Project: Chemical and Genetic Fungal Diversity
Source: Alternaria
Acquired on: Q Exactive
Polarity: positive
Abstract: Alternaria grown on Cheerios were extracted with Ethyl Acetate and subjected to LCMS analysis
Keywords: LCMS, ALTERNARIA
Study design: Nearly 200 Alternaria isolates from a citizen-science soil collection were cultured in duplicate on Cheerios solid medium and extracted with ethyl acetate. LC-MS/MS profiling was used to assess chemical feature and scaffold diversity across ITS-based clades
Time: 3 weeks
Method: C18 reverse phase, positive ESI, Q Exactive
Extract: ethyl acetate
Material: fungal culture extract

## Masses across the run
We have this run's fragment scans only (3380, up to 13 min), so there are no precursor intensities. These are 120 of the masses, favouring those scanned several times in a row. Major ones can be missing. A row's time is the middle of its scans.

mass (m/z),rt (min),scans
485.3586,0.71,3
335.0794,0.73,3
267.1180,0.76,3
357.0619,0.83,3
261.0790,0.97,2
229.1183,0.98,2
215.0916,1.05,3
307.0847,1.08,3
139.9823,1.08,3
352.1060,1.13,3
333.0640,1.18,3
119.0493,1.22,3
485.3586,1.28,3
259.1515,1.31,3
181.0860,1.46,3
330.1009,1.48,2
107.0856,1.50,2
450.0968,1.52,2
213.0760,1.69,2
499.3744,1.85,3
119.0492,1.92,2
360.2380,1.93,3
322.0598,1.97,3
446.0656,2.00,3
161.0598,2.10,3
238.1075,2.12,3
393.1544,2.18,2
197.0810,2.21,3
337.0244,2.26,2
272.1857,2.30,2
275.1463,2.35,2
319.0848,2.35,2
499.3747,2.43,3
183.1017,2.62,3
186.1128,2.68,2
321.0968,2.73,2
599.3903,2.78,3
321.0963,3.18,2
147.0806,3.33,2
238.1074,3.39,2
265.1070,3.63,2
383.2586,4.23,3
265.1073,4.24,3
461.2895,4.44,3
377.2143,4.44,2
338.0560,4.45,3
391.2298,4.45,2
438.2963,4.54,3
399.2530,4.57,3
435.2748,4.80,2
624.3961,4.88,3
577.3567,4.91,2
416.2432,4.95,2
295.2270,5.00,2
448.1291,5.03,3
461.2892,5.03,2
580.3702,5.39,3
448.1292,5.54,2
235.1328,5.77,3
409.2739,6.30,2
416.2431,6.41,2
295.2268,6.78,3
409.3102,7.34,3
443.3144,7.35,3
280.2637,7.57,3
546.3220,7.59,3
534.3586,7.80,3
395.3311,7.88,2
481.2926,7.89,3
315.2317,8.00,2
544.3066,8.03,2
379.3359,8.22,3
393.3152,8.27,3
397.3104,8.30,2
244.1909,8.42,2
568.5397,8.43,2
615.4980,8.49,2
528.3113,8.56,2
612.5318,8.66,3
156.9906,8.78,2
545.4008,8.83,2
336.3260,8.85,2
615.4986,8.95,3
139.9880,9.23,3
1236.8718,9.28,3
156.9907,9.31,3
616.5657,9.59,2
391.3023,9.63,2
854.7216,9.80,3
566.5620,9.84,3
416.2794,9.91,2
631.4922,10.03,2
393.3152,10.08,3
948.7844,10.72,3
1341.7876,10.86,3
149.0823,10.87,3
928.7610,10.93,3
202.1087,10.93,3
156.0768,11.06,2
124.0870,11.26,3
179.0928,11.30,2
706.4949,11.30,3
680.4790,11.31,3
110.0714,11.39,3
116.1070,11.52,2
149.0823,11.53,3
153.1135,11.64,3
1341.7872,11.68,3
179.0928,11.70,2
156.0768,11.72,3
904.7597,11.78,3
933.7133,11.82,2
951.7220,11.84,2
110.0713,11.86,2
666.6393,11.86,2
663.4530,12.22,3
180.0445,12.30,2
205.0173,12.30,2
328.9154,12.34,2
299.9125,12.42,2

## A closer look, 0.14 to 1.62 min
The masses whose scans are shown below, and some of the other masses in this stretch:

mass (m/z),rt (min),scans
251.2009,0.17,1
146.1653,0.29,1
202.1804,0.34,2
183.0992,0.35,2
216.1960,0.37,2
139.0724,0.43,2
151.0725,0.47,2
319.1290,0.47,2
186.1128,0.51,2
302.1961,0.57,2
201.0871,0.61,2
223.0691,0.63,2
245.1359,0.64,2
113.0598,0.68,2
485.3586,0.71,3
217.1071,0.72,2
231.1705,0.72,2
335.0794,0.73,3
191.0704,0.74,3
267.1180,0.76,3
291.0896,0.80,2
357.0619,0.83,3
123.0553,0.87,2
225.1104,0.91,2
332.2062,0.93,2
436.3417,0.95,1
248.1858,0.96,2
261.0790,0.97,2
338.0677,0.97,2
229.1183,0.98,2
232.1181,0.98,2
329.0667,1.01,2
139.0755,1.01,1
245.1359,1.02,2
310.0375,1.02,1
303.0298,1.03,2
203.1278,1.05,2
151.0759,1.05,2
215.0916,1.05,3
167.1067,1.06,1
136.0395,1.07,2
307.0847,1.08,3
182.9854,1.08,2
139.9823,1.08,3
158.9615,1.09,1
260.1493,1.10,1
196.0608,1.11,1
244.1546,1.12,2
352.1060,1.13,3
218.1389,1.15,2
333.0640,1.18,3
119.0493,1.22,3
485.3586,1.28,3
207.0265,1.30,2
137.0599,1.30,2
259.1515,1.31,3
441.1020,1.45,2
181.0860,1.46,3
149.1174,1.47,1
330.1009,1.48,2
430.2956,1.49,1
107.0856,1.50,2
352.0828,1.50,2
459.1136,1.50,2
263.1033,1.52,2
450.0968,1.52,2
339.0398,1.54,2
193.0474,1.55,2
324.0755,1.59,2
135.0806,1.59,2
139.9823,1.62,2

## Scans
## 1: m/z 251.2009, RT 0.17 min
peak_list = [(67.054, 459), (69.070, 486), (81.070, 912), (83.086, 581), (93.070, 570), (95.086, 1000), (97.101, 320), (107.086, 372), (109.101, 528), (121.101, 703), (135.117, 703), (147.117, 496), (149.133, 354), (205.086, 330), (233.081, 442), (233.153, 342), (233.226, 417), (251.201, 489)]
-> Likely formula C16H26O2 ([M+H]+, ion C16H27O2+).
Assigned peaks: 67.054: C5H7+ | 69.070: C5H9+ | 81.070: C6H9+ | 83.086: C6H11+ | 93.070: C7H9+ | 95.086: C7H11+ | 97.101: C7H13+ | 107.086: C8H11+ | 109.101: C8H13+ | 121.101: C9H13+ | 135.117: C10H15+ | 147.117: C11H15+ | 149.133: C11H17+ | 251.201: C16H27O2+ precursor
Chance of each structure for C16H26O2 [M+H]+: 0.11 Sclareolide, CC1(C)CCCC2(C)C1CCC1(C)OC(=O)CC12 | 0.89 other

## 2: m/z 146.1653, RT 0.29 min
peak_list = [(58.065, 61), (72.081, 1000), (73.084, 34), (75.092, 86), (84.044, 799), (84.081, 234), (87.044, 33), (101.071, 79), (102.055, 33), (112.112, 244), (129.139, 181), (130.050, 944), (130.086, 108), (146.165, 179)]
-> spermidine, NCCCCNCCCN; C7H19N3, [M+H]+. No standard was run. Some main peaks are unassigned, so the spectrum may be mixed.

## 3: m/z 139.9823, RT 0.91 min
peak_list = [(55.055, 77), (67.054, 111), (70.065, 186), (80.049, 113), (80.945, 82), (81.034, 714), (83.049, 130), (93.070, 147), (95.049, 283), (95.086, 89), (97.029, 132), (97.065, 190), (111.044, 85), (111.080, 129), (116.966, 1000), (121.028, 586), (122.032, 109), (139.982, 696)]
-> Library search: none. No formula scored well.

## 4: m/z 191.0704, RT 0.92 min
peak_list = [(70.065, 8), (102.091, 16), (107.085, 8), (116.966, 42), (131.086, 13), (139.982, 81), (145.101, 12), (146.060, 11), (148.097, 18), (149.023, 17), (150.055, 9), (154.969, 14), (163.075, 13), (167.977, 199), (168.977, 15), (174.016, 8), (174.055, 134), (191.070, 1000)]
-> Ion formula probably C11H11O3+. A better scan would help confirm this.

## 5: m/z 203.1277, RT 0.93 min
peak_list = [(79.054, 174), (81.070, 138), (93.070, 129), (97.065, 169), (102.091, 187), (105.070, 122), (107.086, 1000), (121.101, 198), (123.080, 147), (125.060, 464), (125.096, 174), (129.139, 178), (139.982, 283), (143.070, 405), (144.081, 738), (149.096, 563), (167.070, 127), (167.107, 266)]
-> Likely formula C10H18O4 ([M+H]+, ion C10H19O4+).
Assigned peaks: 79.054: C6H7+ | 81.070: C6H9+ | 93.070: C7H9+ | 97.065: C6H9O+ | 105.070: C8H9+ | 107.086: C8H11+ | 121.101: C9H13+ | 123.080: C8H11O+ | 125.060: C7H9O2+ | 125.096: C8H13O+ loss of C2H6O3 | 143.070: C7H11O3+ loss of C3H8O | 149.096: C10H13O+ loss of 3 H2O | 167.107: C10H15O2+ loss of 2 H2O

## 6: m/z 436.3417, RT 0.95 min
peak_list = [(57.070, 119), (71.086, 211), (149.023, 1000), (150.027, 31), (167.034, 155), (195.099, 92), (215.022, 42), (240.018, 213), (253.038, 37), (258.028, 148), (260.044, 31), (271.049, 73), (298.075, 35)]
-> [M+NH4]+ of C26H42O4; a weak lead is Diisononyl phthalate, CC(C)CCCCCCOC(=O)c1ccccc1C(=O)OCCCCCCC(C)C or something close to it. Class: Benzene and substituted derivatives.
Assigned peaks: 57.070: C4H9+ | 71.086: C5H11+ | 149.023: C8H5O3+ | 167.034: C8H7O4+

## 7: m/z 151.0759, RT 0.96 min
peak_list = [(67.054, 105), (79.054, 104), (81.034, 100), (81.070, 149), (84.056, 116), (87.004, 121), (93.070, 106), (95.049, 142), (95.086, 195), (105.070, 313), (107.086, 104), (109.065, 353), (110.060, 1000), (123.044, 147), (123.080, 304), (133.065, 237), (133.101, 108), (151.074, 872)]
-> Composition C9H11O2+; not identified further.
Assigned peaks: 67.054: C5H7+ loss of C4H4O2 | 79.054: C6H7+ loss of C3H4O2 | 81.034: C5H5O+ loss of C4H6O | 81.070: C6H9+ loss of C3H2O2 | 93.070: C7H9+ loss of C2H2O2 | 95.049: C6H7O+ loss of C3H4O | 95.086: C7H11+ loss of C2O2 | 105.070: C8H9+ loss of CH2O2 | 107.086: C8H11+ loss of CO2 | 109.065: C7H9O+ loss of C2H2O | 123.044: C7H7O2+ loss of C2H4 | 123.080: C8H11O+ loss of CO | 133.065: C9H9O+ loss of H2O | 151.074: C9H11O2+ precursor

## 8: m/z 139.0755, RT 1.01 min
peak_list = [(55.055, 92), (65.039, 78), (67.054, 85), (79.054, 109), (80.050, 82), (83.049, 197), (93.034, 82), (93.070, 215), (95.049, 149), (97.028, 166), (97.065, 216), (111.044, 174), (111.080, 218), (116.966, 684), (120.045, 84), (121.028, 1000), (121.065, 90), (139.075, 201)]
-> Composition C8H11O2+; not identified further.

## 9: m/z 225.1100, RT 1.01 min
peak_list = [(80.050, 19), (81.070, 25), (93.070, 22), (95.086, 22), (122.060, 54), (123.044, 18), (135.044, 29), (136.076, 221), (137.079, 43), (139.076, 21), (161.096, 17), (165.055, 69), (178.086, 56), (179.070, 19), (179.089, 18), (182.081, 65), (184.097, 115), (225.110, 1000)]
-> Likely formula C10H18O4 ([M+Na]+, ion C10H18NaO4+).

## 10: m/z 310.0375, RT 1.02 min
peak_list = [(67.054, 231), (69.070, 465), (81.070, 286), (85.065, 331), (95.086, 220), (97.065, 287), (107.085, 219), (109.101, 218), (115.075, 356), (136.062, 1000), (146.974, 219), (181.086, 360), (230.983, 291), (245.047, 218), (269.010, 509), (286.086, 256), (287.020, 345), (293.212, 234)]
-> Probably not a sample metabolite as such: iron adduct ion, FeC12H16NO5+. A better scan would help confirm this.

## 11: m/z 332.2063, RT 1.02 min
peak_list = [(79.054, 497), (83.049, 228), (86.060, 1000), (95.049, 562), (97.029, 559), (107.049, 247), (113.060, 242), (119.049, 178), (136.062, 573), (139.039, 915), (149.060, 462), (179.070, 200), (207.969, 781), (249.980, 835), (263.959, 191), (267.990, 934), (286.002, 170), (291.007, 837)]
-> Ion formula probably C16H30NO6+. A better scan would help confirm this.
Assigned peaks: 79.054: C6H7+ | 83.049: C5H7O+ | 95.049: C6H7O+ | 97.029: C5H5O2+ | 107.049: C7H7O+ | 113.060: C6H9O2+ | 119.049: C8H7O+ | 139.039: C7H7O3+ | 149.060: C9H9O2+ | 179.070: C10H11O3+

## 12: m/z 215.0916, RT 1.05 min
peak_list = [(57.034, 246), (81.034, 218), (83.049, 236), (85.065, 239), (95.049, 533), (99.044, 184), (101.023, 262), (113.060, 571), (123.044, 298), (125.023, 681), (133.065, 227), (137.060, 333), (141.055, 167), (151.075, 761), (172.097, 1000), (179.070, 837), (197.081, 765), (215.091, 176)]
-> Likely formula C10H14O5 ([M+H]+, ion C10H15O5+).
Assigned peaks: 57.034: C3H5O+ | 81.034: C5H5O+ | 83.049: C5H7O+ | 85.065: C5H9O+ | 95.049: C6H7O+ | 99.044: C5H7O2+ | 101.023: C4H5O3+ | 113.060: C6H9O2+ | 123.044: C7H7O2+ loss of C3H8O3 | 125.023: C6H5O3+ loss of C4H10O2 | 133.065: C9H9O+ | 137.060: C8H9O2+ loss of C2H6O3 | 141.055: C7H9O3+ loss of C3H6O2 | 151.075: C9H11O2+ loss of CH2O2 + H2O | 179.070: C10H11O3+ loss of 2 H2O | 197.081: C10H13O4+ loss of H2O | 215.091: C10H15O5+ precursor

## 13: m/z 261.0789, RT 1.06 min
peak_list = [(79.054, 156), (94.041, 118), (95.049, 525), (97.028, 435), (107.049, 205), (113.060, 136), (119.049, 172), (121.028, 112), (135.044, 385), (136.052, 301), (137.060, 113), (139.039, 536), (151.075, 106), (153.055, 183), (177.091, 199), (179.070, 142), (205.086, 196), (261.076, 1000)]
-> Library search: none. Ranked ion formulas (unconfirmed): C11H17O5S+ 0.89. The first would be C11H16O5S as [M+H]+. Under C11H17O5S+: fragment formulas: 179.070 C10H11O3+, 177.091 C11H13O2+, 153.055 C8H9O3+, 151.075 C9H11O2+, 139.039 C7H7O3+, 137.060 C8H9O2+, 135.044 C8H7O2+, 121.028 C7H5O2+, 119.049 C8H7O+, 113.060 C6H9O2+, 107.049 C7H7O+, 97.028 C5H5O2+, 95.049 C6H7O+, 79.054 C6H7+.

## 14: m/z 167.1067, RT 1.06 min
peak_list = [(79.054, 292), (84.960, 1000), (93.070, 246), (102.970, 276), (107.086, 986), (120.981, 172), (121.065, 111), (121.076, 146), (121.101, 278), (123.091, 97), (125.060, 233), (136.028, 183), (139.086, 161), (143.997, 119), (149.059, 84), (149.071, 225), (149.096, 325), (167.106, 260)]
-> Comes out with scan 5, and together they fit one molecule, C10H18O4, as [M+H]+ there and [M+H-2H2O]+ here. The ion is then C10H15O2+.
Assigned peaks: 79.054: C6H7+ loss of C4H8O2 | 93.070: C7H9+ loss of C3H6O2 | 107.086: C8H11+ loss of C2H4O2 | 121.065: C8H9O+ loss of C2H6O | 121.101: C9H13+ loss of CH2O2 | 125.060: C7H9O2+ loss of C3H6 | 149.096: C10H13O+ loss of H2O | 167.106: C10H15O2+ precursor
Chance of each structure for C10H14O2 [M+H]+: 0.24 Nepetalactone, CC1=COC(=O)C2C(C)CCC12 | 0.07 6-Pentyl-2H-pyran-2-one, CCCCCc1cccc(=O)o1 | 0.04 Oxocamphor, CC1(C)C2CCC1(C=O)C(=O)C2 | 0.65 other

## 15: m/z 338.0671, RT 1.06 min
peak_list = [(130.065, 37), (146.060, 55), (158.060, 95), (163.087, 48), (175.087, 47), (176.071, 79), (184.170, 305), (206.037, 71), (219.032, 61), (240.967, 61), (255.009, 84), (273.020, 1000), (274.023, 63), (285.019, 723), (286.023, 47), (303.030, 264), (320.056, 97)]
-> Likely formula C12H14Cl2N2O4 ([M+NH4]+, ion C12H18Cl2N3O4+). Class: Benzene and substituted derivatives.
Assigned peaks: 146.060: C9H8NO+ | 158.060: C10H8NO+ | 163.087: C9H11N2O+ | 175.087: C10H11N2O+ | 176.071: C10H10NO2+ | 206.037: C11H9ClNO+ | 219.032: C11H8ClN2O+ | 255.009: C11H9Cl2N2O+ | 273.020: C11H11Cl2N2O2+ | 285.019: C12H11Cl2N2O2+ loss of 2 H2O + NH3 | 303.030: C12H13Cl2N2O3+ loss of H2O + NH3 | 320.056: C12H16Cl2N3O3+ loss of H2O
Chance of each structure for C12H14Cl2N2O4 [M+NH4]+: 0.18 NC(=O)c1ccc(C(O)C(CO)NC(=O)C(Cl)Cl)cc1 | 0.12 O=CNc1ccc(C(O)C(CO)NC(=O)C(Cl)Cl)cc1 (in silico) | 0.70 other

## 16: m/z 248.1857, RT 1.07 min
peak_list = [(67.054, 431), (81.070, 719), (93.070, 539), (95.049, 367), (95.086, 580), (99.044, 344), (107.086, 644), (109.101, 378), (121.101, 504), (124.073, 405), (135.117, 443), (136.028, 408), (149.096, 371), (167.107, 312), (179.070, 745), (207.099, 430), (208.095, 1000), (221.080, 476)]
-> Ion formula probably C12H26NO4+. A better scan would help confirm this.
Assigned peaks: 67.054: C5H7+ | 81.070: C6H9+ | 93.070: C7H9+ | 95.049: C6H7O+ | 95.086: C7H11+ | 99.044: C5H7O2+ | 107.086: C8H11+ | 109.101: C8H13+ | 121.101: C9H13+ | 135.117: C10H15+ | 149.096: C10H13O+ | 167.107: C10H15O2+

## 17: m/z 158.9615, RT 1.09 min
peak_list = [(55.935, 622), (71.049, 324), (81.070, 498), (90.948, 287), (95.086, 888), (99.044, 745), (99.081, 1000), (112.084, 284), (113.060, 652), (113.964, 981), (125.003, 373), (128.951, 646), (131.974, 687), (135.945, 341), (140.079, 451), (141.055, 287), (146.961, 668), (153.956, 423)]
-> Reads as salt cluster ion. A better scan would help confirm this.

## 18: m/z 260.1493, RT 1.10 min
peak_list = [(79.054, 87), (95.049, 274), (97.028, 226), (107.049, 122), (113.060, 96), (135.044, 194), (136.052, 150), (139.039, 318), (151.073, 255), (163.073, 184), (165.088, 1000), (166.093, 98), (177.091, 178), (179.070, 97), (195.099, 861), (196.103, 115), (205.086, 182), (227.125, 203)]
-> Ion formula probably C12H22NO5+. Some main peaks are unassigned, so the spectrum may be mixed.

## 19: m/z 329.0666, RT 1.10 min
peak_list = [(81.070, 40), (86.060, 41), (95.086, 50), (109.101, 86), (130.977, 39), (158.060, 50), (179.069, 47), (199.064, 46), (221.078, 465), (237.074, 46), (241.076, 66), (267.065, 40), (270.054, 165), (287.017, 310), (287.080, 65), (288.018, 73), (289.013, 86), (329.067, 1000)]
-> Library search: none. No formula scored well. Small ions: 158.060 C10H8NO+, 109.101 C8H13+, 95.086 C7H11+, 86.060 C4H8NO+, 81.070 C6H9+.

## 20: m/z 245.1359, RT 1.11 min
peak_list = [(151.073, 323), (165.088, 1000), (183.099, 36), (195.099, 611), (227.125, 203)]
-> Ion formula probably C8H17N6O3+.
Assigned peaks: 165.088: C6H9N6+ | 195.099: C7H11N6O+ | 227.125: C8H15N6O2+ loss of H2O

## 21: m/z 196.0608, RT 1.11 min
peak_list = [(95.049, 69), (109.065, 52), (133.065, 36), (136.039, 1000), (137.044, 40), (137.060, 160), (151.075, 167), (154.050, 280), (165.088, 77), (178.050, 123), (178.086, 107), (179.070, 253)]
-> Likely formula C9H9NO4 ([M+H]+, ion C9H10NO4+). Class: Benzene and substituted derivatives.
Assigned peaks: 95.049: C6H7O+ | 109.065: C7H9O+ loss of C2HNO3 | 136.039: C7H6NO2+ loss of C2H4O2 | 137.060: C8H9O2+ loss of CHNO2 | 154.050: C7H8NO3+ loss of C2H2O | 178.050: C9H8NO3+ loss of H2O
Chance of each structure for C9H9NO4 [M+H]+: 0.09 4-acetamidosalicylic acid, CC(=O)Nc1ccc(C(=O)O)c(O)c1 | 0.07 N-Acetyl Mesalazine, CC(=O)Nc1ccc(O)c(C(=O)O)c1 | 0.03 3-Acetamido-4-hydroxybenzoic acid, CC(=O)Nc1cc(C(=O)O)ccc1O | 0.81 other

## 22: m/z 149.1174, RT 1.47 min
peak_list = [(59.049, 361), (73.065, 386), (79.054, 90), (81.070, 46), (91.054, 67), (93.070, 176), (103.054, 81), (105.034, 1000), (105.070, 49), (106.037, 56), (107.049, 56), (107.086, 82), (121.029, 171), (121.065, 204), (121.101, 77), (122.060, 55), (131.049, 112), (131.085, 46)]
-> Likely formula C7H16O3 ([M+H]+, ion C7H17O3+).

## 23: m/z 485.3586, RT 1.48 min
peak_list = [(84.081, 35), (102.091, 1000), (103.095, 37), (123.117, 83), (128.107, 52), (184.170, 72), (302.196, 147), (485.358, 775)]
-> Likely CC1(C)CC(OC(=O)CCC(=O)OC2CC(C)(C)N(CCO)C(C)(C)C2)CC(C)(C)N1CCO (C26H48N2O6, [M+H]+). Class: Piperidines.
Assigned peaks: 102.091: C5H12NO+ | 123.117: C9H15+ | 128.107: C7H14NO+ | 184.170: C11H22NO+ (piece *C1CC(C)(C)N(CCO)C(C)(C)C1) | 302.196: C15H28NO5+ (piece *OC(=O)CCC(=O)OC1CC(C)(C)N(CCO)C(C)(C)C1) | 485.358: C26H49N2O6+ precursor
Chance of each structure for C26H48N2O6 [M+H]+: 0.72 CC1(C)CC(OC(=O)CCC(=O)OC2CC(C)(C)N(CCO)C(C)(C)C2)CC(C)(C)N1CCO | 0.04 CCON1C(C)(C)CC(OC(=O)CCC(=O)OC2CC(C)(C)N(OCC)C(C)(C)C2)CC1(C)C | 0.24 other

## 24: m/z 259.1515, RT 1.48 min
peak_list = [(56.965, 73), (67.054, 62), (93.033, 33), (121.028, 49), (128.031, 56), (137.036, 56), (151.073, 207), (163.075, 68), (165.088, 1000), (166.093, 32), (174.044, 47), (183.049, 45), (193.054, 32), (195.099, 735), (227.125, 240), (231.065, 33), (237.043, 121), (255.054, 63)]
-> Likely formula C9H18N6O3 ([M+H]+, ion C9H19N6O3+).
Assigned peaks: 67.054: C5H7+ | 165.088: C6H9N6+ | 195.099: C7H11N6O+ | 227.125: C8H15N6O2+ loss of CH4O
Chance of each structure for C9H18N6O3 [M+H]+: 0.33 COCNc1nc(NCOC)nc(NCOC)n1 | 0.09 COCNc1nc(N)nc(N(COC)COC)n1 | 0.06 4-N,5-N,6-N-tris(methoxymethyl)triazine-4,5,6-triamine, COCNc1nnnc(NCOC)c1NCOC | 0.52 other

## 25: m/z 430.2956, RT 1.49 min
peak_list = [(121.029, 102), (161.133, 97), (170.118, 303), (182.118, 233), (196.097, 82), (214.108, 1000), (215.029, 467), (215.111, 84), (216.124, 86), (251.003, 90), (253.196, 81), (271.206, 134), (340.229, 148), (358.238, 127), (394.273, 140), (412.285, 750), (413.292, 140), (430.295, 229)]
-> Likely CCC(C)c1c(O)c(C(=O)C2C3C(C)CC(C)CC3C=CC2C2(C)OC2C)c(O)n1C (C26H39NO4, [M+H]+).
Assigned peaks: 121.029: C7H5O2+ | 161.133: C12H17+ | 170.118: C9H16NO2+ (piece *c1c(O)c(C(C)CC)n(C)c1O) | 182.118: C10H16NO2+ | 196.097: C10H14NO3+ (piece *C(=O)c1c(O)c(C(C)CC)n(C)c1O) | 214.108: C10H16NO4+ | 216.124: C10H18NO4+ | 253.196: C19H25+ | 271.206: C19H27O+ | 358.238: C22H32NO3+ (piece *C1C=CC2CC(C)CC(C)C2C1C(=O)c1c(O)c(C(C)CC)n(C)c1O) | 394.273: C26H36NO2+ loss of 2 H2O | 412.285: C26H38NO3+ loss of H2O | 413.292: C26H39NO3+• | 430.295: C26H40NO4+ precursor
Chance of each structure for C26H39NO4 [M+H]+: 0.71 CCC(C)c1c(O)c(C(=O)C2C3C(C)CC(C)CC3C=CC2C2(C)OC2C)c(O)n1C | 0.08 C=C(C(C)O)C1C=CC2CC(C)CC(C)C2C1C(O)=C1C(=O)C(C(C)CC)N(C)C1=O | 0.03 CC1=CC2CC(C)CC(C)C2C(C(=O)C2=C(O)C(C(C)C)N(C)C2=O)C1C1(C)OC1C | 0.18 other

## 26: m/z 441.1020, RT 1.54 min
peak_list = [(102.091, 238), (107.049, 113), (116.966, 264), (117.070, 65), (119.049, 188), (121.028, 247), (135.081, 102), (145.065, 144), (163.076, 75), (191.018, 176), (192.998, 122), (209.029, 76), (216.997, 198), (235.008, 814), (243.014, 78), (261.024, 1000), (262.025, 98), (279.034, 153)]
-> Reads as metal adduct ion.

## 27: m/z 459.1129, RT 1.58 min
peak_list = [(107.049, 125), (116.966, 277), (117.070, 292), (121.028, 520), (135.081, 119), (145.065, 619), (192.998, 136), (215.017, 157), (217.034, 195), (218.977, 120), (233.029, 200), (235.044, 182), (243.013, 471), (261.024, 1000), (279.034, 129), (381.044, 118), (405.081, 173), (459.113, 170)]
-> Probably not a sample metabolite as such: calcium adduct ion, CaC14H26N3O10Na+.

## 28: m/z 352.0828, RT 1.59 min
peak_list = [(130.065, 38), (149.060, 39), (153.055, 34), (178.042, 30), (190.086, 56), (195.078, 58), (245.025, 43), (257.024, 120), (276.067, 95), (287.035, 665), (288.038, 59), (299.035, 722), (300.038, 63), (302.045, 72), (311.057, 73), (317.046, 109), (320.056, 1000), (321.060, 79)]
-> [M+NH4]+ of C13H16Cl2N2O4; a weak lead is CC(=O)Nc1ccc(C(O)C(CO)NC(=O)C(Cl)Cl)cc1 or something close to it. A better scan would help confirm this.
Assigned peaks: 190.086: C11H12NO2+ | 195.078: C8H16ClO3+ | 245.025: C10H11Cl2N2O+ | 257.024: C11H11Cl2N2O+ | 276.067: C11H16Cl2N3O+ loss of C2H4O3 | 287.035: C12H13Cl2N2O2+ | 299.035: C13H13Cl2N2O2+ loss of 2 H2O + NH3 | 302.045: C12H14Cl2N3O2+ | 311.057: C11H17Cl2N2O4+ loss of C2H3N | 317.046: C13H15Cl2N2O3+ loss of H2O + NH3 | 320.056: C12H16Cl2N3O3+ loss of CH4O
Chance of each structure for C13H16Cl2N2O4 [M+NH4]+: 0.31 CC(=O)Nc1ccc(C(O)C(CO)NC(=O)C(Cl)Cl)cc1 | 0.69 other

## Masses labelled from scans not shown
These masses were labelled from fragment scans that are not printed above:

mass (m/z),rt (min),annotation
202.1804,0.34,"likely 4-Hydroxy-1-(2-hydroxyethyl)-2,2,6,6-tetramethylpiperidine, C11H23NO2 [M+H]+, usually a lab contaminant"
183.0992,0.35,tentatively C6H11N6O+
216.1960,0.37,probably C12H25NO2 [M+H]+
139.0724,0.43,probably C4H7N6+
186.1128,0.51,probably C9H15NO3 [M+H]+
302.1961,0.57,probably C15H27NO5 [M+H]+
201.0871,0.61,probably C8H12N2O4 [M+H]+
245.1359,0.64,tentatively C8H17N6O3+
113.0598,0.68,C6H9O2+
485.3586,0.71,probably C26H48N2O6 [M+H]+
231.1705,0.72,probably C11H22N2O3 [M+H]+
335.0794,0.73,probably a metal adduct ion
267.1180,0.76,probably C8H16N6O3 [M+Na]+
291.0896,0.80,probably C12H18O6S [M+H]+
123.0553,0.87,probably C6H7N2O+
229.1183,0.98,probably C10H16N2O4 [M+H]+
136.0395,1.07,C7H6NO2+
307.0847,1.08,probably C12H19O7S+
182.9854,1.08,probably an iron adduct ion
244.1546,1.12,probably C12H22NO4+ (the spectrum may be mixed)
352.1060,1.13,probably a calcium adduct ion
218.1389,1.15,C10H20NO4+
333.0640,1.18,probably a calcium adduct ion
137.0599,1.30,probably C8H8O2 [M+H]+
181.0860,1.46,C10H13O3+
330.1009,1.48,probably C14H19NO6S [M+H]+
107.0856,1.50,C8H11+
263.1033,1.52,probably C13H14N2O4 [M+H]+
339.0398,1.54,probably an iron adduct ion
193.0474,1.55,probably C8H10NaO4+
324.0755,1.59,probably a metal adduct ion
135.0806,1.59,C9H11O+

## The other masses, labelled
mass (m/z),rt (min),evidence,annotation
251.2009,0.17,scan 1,probably C16H26O2 [M+H]+
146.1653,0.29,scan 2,"likely spermidine, C7H19N3 [M+H]+ (the spectrum may be mixed)"
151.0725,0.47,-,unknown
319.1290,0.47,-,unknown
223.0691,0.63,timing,probably [M+Na]+ of the molecule that gives 201.0871 (C8H12N2O4)
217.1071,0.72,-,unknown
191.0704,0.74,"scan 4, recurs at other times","tentatively C11H11O3+ (perhaps background, or a peak's tail)"
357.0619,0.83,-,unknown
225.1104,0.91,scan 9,probably C10H18O4 [M+Na]+
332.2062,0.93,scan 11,tentatively C16H30NO6+
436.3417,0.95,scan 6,"tentatively Diisononyl phthalate or an isomer, C26H42O4 [M+NH4]+, usually a lab contaminant"
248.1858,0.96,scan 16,tentatively C12H26NO4+
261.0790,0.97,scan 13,unknown
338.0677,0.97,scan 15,probably C12H14Cl2N2O4 [M+NH4]+
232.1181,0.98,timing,probably [M+NH4]+ of the molecule that gives 215.0916 (C10H14O5)
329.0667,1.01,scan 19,unknown
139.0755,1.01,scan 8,probably C8H11O2+
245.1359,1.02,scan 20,tentatively C8H17N6O3+
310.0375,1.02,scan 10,probably an iron adduct ion
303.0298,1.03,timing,probably [M+H-H2O]+ of the molecule that gives 338.0677 (C12H14Cl2N2O4)
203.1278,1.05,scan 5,probably C10H18O4 [M+H]+
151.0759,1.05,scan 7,C9H11O2+
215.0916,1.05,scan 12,probably C10H14O5 [M+H]+
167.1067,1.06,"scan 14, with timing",probably [M+H-2H2O]+ of the molecule that gives 203.1278 (C10H18O4)
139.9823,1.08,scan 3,unknown
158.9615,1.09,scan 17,probably a salt cluster ion
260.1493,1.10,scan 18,tentatively C12H22NO5+ (the spectrum may be mixed)
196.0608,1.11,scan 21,probably C9H9NO4 [M+H]+
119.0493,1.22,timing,probably [M+H-H2O]+ of the molecule that gives 137.0599 (C8H8O2)
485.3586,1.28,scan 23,"likely CC1(C)CC(OC(=O)CCC(=O)OC2CC(C)(C)N(CCO)C(C)(C)C2)CC(C)(C)N1CCO, C26H48N2O6 [M+H]+, usually a lab contaminant"
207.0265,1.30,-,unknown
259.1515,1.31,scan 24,probably C9H18N6O3 [M+H]+
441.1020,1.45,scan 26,probably a metal adduct ion
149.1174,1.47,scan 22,probably C7H16O3 [M+H]+
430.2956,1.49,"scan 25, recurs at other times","likely CCC(C)c1c(O)c(C(=O)C2C3C(C)CC(C)CC3C=CC2C2(C)OC2C)c(O)n1C, C26H39NO4 [M+H]+ (perhaps background, or a peak's tail)"
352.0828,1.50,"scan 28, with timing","tentatively CC(=O)Nc1ccc(C(O)C(CO)NC(=O)C(Cl)Cl)cc1 or an isomer, C13H16Cl2N2O4 [M+NH4]+, though it may just be [M+Na]+ of the molecule that gives 330.1009 (C14H19NO6S)"
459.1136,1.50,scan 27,probably a calcium adduct ion
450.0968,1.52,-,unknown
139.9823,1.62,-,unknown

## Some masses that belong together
- At 0.61 min, 2 masses probably come from one molecule, C8H12N2O4: 201.0871 [M+H]+ and 223.0691 [M+Na]+.
- At 0.97 min, 2 masses probably come from one molecule, C12H14Cl2N2O4: 338.0677 [M+NH4]+ and 303.0298 [M+H-H2O]+.
- At 1.05 min, 2 masses probably come from one molecule, C10H18O4: 203.1278 [M+H]+ and 167.1067 [M+H-2H2O]+.
- At 1.05 min, 2 masses probably come from one molecule, C10H14O5: 215.0916 [M+H]+ and 232.1181 [M+NH4]+.
- At 1.30 min, 2 masses probably come from one molecule, C8H8O2: 137.0599 [M+H]+ and 119.0493 [M+H-H2O]+.